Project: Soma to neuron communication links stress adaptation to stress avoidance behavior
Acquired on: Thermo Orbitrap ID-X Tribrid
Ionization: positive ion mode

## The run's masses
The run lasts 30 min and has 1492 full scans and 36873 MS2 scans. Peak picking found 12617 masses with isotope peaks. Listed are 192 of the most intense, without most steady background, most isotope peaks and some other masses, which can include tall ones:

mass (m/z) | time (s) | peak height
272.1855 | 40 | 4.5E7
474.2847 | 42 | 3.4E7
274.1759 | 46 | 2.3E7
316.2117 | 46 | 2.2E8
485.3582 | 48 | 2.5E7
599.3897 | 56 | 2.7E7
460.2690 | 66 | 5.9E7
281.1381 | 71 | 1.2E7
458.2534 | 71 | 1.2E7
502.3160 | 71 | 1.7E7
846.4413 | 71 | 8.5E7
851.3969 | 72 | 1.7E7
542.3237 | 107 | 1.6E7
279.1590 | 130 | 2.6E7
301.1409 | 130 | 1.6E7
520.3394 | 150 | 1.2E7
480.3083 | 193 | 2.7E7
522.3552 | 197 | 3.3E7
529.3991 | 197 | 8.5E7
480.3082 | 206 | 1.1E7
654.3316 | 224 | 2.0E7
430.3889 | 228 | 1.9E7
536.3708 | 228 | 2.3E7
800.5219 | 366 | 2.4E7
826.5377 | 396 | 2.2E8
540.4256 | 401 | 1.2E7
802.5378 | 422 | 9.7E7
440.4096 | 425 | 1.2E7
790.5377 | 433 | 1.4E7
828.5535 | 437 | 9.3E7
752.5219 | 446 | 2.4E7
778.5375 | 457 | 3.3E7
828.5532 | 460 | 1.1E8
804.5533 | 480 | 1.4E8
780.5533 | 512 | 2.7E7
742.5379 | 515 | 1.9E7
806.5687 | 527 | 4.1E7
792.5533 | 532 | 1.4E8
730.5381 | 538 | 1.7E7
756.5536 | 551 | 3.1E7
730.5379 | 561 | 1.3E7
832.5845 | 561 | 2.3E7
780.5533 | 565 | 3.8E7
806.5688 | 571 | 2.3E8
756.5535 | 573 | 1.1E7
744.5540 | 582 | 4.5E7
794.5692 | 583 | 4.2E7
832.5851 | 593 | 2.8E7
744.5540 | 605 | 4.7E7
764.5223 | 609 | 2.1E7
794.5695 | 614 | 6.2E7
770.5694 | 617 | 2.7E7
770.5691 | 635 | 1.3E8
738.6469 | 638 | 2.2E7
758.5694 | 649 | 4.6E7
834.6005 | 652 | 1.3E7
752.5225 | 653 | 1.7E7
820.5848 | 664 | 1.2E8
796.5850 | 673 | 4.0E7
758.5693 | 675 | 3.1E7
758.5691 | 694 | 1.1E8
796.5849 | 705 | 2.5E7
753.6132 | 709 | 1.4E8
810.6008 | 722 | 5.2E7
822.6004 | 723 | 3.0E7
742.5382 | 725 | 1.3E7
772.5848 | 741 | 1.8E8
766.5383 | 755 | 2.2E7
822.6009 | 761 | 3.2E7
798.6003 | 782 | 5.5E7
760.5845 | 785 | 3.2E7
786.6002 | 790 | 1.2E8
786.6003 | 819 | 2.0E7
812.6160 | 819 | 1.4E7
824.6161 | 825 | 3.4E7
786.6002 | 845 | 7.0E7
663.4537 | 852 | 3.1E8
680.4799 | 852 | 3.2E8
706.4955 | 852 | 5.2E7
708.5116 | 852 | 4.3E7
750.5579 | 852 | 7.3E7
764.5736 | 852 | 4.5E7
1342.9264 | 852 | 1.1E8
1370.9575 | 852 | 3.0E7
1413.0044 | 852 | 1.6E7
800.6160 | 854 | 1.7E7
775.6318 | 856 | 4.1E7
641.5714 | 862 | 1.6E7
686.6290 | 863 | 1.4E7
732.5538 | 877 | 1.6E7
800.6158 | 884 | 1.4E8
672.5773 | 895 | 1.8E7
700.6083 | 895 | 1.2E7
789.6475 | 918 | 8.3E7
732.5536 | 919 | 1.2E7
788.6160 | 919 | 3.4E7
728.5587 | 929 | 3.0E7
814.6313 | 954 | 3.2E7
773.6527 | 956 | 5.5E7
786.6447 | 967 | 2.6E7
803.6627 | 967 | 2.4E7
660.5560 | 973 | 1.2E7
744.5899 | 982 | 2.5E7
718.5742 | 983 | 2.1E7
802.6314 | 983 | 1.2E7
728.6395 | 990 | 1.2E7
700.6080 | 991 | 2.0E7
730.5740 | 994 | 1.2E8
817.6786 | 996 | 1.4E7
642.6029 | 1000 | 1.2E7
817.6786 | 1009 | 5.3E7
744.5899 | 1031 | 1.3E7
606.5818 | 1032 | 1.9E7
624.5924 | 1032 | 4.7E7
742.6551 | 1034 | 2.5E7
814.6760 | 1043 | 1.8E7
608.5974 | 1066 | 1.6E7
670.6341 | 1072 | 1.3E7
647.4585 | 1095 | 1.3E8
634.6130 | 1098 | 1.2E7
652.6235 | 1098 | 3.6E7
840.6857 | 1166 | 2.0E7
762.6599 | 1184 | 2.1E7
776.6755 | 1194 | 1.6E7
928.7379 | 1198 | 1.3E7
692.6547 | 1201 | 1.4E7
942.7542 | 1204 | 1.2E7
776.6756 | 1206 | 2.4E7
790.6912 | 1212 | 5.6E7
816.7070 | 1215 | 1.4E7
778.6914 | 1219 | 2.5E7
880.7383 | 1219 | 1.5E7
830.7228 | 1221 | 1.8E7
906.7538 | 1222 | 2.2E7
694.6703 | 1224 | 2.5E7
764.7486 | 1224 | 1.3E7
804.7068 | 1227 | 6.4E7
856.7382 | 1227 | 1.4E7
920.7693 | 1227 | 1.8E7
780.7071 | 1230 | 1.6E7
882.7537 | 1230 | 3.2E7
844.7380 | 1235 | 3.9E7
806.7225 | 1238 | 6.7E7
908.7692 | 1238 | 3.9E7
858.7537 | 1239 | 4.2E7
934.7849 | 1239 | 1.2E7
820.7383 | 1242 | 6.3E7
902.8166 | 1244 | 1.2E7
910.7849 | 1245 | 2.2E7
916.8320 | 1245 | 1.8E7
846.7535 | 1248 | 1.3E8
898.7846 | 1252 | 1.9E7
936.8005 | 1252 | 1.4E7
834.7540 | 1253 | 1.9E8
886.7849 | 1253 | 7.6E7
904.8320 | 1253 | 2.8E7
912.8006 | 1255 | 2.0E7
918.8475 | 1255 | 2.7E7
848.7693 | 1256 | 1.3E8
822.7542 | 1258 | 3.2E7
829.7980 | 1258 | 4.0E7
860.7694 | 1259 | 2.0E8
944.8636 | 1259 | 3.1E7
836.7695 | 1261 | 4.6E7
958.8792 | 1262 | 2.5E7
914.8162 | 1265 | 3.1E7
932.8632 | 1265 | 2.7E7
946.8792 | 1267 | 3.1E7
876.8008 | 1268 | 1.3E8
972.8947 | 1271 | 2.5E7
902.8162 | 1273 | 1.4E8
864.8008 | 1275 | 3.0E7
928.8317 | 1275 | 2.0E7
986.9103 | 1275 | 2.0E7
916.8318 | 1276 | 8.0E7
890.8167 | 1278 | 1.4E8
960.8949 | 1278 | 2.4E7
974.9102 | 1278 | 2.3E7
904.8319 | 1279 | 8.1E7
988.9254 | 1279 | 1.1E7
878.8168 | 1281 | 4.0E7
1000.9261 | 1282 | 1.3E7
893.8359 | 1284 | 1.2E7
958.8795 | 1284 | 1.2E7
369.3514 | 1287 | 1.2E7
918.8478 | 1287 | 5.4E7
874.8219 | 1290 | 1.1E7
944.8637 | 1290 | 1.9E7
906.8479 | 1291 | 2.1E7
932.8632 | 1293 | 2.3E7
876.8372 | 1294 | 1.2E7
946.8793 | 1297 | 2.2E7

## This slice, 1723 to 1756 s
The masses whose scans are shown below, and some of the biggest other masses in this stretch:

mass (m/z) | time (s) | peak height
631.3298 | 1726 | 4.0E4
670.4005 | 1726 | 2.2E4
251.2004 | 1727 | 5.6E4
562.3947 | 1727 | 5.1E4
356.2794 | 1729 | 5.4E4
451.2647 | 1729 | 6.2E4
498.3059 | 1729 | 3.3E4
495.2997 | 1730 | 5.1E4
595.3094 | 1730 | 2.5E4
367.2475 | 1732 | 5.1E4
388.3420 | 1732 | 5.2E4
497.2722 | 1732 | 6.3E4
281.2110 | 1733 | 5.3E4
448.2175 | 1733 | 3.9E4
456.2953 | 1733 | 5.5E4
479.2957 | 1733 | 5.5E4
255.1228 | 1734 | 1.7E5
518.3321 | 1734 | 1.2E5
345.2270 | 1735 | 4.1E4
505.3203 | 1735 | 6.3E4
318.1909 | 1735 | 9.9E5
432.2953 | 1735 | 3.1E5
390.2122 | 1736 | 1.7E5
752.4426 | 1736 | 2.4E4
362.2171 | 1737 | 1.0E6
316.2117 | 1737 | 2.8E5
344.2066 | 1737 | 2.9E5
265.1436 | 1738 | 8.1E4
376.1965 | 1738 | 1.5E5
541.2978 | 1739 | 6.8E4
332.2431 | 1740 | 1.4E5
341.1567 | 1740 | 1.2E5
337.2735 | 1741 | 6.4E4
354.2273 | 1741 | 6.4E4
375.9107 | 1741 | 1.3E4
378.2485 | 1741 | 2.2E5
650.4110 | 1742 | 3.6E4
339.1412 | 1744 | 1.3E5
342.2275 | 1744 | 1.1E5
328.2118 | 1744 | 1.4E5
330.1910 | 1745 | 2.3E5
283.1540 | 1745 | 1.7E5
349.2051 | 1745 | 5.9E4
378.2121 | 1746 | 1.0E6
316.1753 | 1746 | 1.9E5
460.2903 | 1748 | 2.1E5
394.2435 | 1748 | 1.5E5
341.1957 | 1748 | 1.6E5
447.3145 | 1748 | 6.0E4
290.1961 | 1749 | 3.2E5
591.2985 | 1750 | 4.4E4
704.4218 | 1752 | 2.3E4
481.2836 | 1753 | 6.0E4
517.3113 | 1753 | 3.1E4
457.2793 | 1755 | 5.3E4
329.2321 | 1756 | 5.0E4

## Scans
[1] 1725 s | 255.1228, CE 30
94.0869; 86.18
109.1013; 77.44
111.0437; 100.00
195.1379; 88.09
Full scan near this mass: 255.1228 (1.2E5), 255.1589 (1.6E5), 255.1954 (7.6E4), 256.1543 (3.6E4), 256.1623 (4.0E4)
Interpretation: Ion formula probably C13H19O5+. This scan alone may not settle the call. Estimated probability 0.83. The spectrum may be mixed.
Fragment ions:
  109.1013 C8H13+
  111.0437 C6H7O2+

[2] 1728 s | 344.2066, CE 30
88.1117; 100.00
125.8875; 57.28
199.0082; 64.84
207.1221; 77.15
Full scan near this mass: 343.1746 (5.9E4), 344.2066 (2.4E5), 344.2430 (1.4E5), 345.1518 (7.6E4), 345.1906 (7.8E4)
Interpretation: Ion formula probably C17H30NO6+. Estimated probability 0.52. The spectrum may be mixed.
Fragment ions:
  88.1117 C5H14N+
  207.1221 C9H19O5+

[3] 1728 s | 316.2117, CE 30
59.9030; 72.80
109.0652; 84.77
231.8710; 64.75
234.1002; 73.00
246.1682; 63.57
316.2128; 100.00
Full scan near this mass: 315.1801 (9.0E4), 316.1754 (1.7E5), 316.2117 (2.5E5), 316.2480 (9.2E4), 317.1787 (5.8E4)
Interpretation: Ion formula probably C16H30NO5+. The spectrum may be mixed.

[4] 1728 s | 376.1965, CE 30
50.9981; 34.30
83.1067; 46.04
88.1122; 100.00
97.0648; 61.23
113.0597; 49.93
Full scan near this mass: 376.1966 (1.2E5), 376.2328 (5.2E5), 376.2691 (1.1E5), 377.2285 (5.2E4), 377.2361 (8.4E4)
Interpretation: Ion formula probably C17H30NO8+. Estimated probability 0.51. The spectrum may be mixed.
Fragment ions:
  88.1122 C5H14N+
  97.0648 C6H9O+
  113.0597 C6H9O2+

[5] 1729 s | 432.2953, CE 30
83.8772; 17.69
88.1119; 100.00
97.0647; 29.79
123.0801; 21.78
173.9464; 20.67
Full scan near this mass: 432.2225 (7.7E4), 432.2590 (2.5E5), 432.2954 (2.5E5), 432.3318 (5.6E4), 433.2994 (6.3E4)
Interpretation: Ion formula probably C22H42NO7+. Estimated probability 0.64. The spectrum may be mixed.
Fragment ions:
  88.1119 C5H14N+
  97.0647 C6H9O+
  123.0801 C8H11O+

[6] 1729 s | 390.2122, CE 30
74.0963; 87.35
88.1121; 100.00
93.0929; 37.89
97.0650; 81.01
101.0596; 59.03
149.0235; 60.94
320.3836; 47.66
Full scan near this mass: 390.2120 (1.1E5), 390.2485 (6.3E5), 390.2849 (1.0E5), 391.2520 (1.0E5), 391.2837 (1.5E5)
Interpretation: Ion formula probably C18H32NO8+. This scan alone may not settle the call. Estimated probability 0.80. The spectrum may be mixed.
Fragment ions:
  97.0650 C6H9O+
  101.0596 C5H9O2+
  149.0235 C8H5O3+

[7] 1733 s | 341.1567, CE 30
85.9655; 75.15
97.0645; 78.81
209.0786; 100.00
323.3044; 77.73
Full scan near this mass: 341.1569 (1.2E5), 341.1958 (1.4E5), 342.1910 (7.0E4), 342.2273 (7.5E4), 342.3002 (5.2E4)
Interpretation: Ion formula C15H26NaO7+; adduct and structure open. Another ion of the same compound would help confirm this. Estimated probability 0.90.
Fragment ions:
  97.0645 C6H9O+
  209.0786 C9H14NaO4+

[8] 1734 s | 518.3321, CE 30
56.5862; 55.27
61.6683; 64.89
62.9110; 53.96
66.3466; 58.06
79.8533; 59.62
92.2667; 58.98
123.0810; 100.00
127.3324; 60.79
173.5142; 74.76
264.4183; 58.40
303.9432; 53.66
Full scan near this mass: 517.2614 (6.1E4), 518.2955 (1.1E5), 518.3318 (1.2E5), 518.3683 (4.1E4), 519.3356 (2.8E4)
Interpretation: Ion formula probably C26H48NO9+. Some main peaks are unassigned, so the spectrum may be mixed. The spectrum may be mixed.

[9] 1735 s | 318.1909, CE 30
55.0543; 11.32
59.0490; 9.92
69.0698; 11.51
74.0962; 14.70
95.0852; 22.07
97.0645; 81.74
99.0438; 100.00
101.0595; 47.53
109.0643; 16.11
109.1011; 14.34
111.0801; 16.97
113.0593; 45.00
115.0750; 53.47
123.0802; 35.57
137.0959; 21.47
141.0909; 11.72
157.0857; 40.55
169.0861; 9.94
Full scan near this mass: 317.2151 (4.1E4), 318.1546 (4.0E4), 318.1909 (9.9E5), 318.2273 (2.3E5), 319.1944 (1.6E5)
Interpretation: Ion formula C15H28NO6+; adduct and structure open. Estimated probability 0.98.
Fragment ions:
  55.0543 C4H7+
  59.0490 C3H7O+
  69.0698 C5H9+
  95.0852 C7H11+
  97.0645 C6H9O+
  99.0438 C5H7O2+
  101.0595 C5H9O2+
  109.0643 C7H9O+
  109.1011 C8H13+
  111.0801 C7H11O+
  113.0593 C6H9O2+
  115.0750 C6H11O2+
  123.0802 C8H11O+
  137.0959 C9H13O+
  141.0909 C8H13O2+
  157.0857 C8H13O3+
  169.0861 C9H13O3+

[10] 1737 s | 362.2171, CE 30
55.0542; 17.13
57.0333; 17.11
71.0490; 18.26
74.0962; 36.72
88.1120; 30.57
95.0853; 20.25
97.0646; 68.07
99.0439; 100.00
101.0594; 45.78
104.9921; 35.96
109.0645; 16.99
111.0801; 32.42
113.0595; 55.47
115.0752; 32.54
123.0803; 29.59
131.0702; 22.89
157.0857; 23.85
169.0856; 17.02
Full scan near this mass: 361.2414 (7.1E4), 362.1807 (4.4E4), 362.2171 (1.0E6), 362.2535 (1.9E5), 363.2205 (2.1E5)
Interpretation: Ion formula C17H32NO7+; adduct and structure open. Estimated probability 0.98.
Fragment ions:
  55.0542 C4H7+
  57.0333 C3H5O+
  71.0490 C4H7O+
  95.0853 C7H11+
  97.0646 C6H9O+
  99.0439 C5H7O2+
  101.0594 C5H9O2+
  109.0645 C7H9O+
  111.0801 C7H11O+
  113.0595 C6H9O2+
  115.0752 C6H11O2+
  123.0803 C8H11O+
  131.0702 C6H11O3+
  157.0857 C8H13O3+
  169.0856 C9H13O3+

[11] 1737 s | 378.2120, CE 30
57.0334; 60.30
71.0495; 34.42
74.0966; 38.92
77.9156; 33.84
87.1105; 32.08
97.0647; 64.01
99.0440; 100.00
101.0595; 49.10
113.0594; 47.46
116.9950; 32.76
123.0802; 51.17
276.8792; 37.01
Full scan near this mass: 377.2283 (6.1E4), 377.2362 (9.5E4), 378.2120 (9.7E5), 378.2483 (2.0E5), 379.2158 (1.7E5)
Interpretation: Ion formula C17H32NO8+; adduct and structure open. Estimated probability 0.98.
Fragment ions:
  57.0334 C3H5O+
  71.0495 C4H7O+
  97.0647 C6H9O+
  99.0440 C5H7O2+
  101.0595 C5H9O2+
  113.0594 C6H9O2+
  123.0802 C8H11O+

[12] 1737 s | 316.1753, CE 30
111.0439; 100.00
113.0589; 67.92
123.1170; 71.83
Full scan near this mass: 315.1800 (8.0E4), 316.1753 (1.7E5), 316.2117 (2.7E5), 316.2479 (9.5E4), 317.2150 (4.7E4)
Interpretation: Ion formula C15H26NO6+; adduct and structure open. Estimated probability 0.90.
Fragment ions:
  111.0439 C6H7O2+
  113.0589 C6H9O2+
  123.1170 C9H15+

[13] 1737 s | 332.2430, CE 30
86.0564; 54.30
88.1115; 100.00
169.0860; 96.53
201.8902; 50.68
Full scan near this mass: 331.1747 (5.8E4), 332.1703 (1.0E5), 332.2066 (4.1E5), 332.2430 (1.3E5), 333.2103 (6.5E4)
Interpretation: Ion formula C17H34NO5+; adduct and structure open. Estimated probability 0.91.
Fragment ions:
  88.1115 C5H14N+
  169.0860 C9H13O3+

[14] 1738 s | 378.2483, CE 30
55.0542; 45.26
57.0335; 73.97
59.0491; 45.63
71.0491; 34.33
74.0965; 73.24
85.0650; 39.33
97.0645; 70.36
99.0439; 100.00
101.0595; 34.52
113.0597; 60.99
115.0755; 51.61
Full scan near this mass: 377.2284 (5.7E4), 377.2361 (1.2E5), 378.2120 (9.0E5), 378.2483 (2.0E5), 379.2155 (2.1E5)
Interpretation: Ion formula C18H36NO7+; adduct and structure open. Estimated probability 0.90.
Fragment ions:
  55.0542 C4H7+
  57.0335 C3H5O+
  59.0491 C3H7O+
  71.0491 C4H7O+
  85.0650 C5H9O+
  97.0645 C6H9O+
  99.0439 C5H7O2+
  101.0595 C5H9O2+
  113.0597 C6H9O2+
  115.0755 C6H11O2+

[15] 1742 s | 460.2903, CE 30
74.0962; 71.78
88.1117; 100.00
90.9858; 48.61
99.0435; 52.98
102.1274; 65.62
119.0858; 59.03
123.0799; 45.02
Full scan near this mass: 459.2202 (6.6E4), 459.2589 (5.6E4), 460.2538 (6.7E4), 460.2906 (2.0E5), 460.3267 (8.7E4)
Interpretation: Ion formula probably C23H42NO8+. This scan alone may not settle the call. Estimated probability 0.86. The spectrum may be mixed.
Fragment ions:
  74.0962 C4H12N+
  88.1117 C5H14N+
  99.0435 C5H7O2+
  102.1274 C6H16N+
  119.0858 C9H11+
  123.0799 C8H11O+

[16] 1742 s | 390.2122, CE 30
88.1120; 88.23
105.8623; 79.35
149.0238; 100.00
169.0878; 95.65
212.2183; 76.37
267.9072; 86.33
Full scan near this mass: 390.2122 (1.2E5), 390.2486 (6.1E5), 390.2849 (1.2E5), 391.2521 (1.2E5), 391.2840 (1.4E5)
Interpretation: Ion formula probably C18H32NO8+. This scan alone may not settle the call. Estimated probability 0.80. The spectrum may be mixed.
Fragment ions:
  149.0238 C8H5O3+
  169.0878 C12H11N+•

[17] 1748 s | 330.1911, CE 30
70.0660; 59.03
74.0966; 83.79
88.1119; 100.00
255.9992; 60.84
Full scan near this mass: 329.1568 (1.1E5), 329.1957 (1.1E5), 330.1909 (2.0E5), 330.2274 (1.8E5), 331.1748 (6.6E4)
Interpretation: Ion formula C16H28NO6+; adduct and structure open. Estimated probability 0.95.
Fragment ions:
  70.0660 C4H8N+
  74.0966 C4H12N+
  88.1119 C5H14N+

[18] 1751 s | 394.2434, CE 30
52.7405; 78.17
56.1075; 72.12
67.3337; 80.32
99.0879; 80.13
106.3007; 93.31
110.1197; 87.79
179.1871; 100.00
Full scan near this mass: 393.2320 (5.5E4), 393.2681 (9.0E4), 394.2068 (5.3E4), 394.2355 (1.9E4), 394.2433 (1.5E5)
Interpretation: Ion formula probably C18H36NO8+. Another ion of the same compound would help confirm this. Some main peaks are unassigned, so the spectrum may be mixed.

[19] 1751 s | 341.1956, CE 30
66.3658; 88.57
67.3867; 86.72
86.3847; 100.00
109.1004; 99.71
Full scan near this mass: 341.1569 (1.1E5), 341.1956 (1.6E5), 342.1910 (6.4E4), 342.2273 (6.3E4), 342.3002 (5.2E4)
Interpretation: Ion formula probably C18H29O6+. This scan alone may not settle the call. Some main peaks are unassigned, so the spectrum may be mixed. The spectrum may be mixed.

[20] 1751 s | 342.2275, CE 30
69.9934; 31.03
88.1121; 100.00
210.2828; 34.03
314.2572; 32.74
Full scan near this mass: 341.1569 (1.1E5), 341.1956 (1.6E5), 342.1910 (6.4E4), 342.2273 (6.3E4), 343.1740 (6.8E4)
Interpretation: Ion formula C18H32NO5+; adduct and structure open. Another ion of the same compound would help confirm this. Estimated probability 0.91. The spectrum may be mixed.
Fragment ions:
  88.1121 C5H14N+

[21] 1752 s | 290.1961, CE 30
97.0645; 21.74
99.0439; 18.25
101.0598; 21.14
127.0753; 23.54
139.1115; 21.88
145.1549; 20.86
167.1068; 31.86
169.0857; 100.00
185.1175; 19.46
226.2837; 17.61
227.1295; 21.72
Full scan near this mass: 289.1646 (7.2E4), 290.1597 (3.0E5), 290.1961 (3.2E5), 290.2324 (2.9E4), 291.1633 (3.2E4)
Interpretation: Ion C14H28NO5+, likely [M+NH4]+ of C14H24O5; structure open. Some main peaks are unassigned, so the spectrum may be mixed. The spectrum may be mixed.

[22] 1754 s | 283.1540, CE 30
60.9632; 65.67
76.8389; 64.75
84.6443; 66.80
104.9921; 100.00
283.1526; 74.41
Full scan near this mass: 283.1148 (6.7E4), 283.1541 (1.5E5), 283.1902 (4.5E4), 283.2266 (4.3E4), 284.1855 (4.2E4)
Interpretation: Ion formula probably C15H23O5+. Another ion of the same compound would help confirm this. Some main peaks are unassigned, so the spectrum may be mixed. The spectrum may be mixed.

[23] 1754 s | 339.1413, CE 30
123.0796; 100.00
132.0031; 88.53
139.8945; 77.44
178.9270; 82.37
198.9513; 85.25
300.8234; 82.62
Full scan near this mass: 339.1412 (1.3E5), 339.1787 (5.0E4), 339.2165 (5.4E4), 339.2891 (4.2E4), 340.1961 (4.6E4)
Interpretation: Ion formula C15H24NaO7+; adduct and structure open. Another ion of the same compound would help confirm this. Some main peaks are unassigned, so the spectrum may be mixed. The spectrum may be mixed.

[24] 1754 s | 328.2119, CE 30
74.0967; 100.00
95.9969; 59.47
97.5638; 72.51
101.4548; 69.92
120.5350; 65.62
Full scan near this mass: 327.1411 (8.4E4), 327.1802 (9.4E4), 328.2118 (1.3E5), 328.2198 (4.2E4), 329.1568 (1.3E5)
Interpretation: Ion formula probably C17H30NO5+. This scan alone may not settle the call. Some main peaks are unassigned, so the spectrum may be mixed. The spectrum may be mixed.

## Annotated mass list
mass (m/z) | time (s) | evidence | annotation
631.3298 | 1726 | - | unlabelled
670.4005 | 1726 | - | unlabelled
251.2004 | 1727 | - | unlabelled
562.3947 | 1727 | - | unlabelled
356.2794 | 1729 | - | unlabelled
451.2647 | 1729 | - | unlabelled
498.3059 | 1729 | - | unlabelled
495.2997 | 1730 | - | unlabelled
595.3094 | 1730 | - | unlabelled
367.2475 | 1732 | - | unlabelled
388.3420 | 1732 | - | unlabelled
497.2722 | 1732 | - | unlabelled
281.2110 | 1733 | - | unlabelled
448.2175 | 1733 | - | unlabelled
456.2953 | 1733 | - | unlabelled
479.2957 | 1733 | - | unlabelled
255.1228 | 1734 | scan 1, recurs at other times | tentatively C13H19O5+ (the spectrum may be mixed) (perhaps background, or a peak's tail)
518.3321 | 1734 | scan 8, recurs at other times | tentatively C26H48NO9+ (the spectrum may be mixed) (perhaps background, or a peak's tail)
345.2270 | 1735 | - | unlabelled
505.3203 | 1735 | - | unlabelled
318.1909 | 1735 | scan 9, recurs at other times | C15H28NO6+ (perhaps background, or a peak's tail)
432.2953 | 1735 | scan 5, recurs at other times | tentatively C22H42NO7+ (the spectrum may be mixed) (perhaps background, or a peak's tail)
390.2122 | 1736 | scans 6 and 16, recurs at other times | tentatively C18H32NO8+ (the spectrum may be mixed) (perhaps background, or a peak's tail)
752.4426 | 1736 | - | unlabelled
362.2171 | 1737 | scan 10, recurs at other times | C17H32NO7+ (perhaps background, or a peak's tail)
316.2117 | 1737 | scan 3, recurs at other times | tentatively C16H30NO5+ (the spectrum may be mixed) (perhaps background, or a peak's tail)
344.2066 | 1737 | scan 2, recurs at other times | tentatively C17H30NO6+ (the spectrum may be mixed) (perhaps background, or a peak's tail)
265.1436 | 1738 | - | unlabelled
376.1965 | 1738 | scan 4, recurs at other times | tentatively C17H30NO8+ (the spectrum may be mixed) (perhaps background, or a peak's tail)
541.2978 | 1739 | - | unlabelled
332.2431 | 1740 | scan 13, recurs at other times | C17H34NO5+ (perhaps background, or a peak's tail)
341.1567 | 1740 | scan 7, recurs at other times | probably C15H26NaO7+ (perhaps background, or a peak's tail)
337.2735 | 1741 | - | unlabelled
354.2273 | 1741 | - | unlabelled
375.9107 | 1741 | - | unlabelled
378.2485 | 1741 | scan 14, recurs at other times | C18H36NO7+ (perhaps background, or a peak's tail)
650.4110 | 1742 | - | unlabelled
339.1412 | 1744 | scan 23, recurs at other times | probably C15H24NaO7+ (the spectrum may be mixed) (perhaps background, or a peak's tail)
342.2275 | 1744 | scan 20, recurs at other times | probably C18H32NO5+ (the spectrum may be mixed) (perhaps background, or a peak's tail)
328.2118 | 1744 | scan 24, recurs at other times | tentatively C17H30NO5+ (the spectrum may be mixed) (perhaps background, or a peak's tail)
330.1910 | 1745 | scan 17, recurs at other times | C16H28NO6+ (perhaps background, or a peak's tail)
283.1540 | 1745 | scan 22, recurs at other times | tentatively C15H23O5+ (the spectrum may be mixed) (perhaps background, or a peak's tail)
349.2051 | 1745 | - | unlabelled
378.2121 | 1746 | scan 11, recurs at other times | C17H32NO8+ (perhaps background, or a peak's tail)
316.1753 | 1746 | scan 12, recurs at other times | C15H26NO6+ (perhaps background, or a peak's tail)
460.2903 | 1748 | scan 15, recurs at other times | tentatively C23H42NO8+ (the spectrum may be mixed) (perhaps background, or a peak's tail)
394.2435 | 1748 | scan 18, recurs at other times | tentatively C18H36NO8+ (the spectrum may be mixed) (perhaps background, or a peak's tail)
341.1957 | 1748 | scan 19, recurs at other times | tentatively C18H29O6+ (the spectrum may be mixed) (perhaps background, or a peak's tail)
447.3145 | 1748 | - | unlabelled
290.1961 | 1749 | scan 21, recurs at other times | probably C14H24O5 [M+NH4]+ (the spectrum may be mixed) (perhaps background, or a peak's tail)
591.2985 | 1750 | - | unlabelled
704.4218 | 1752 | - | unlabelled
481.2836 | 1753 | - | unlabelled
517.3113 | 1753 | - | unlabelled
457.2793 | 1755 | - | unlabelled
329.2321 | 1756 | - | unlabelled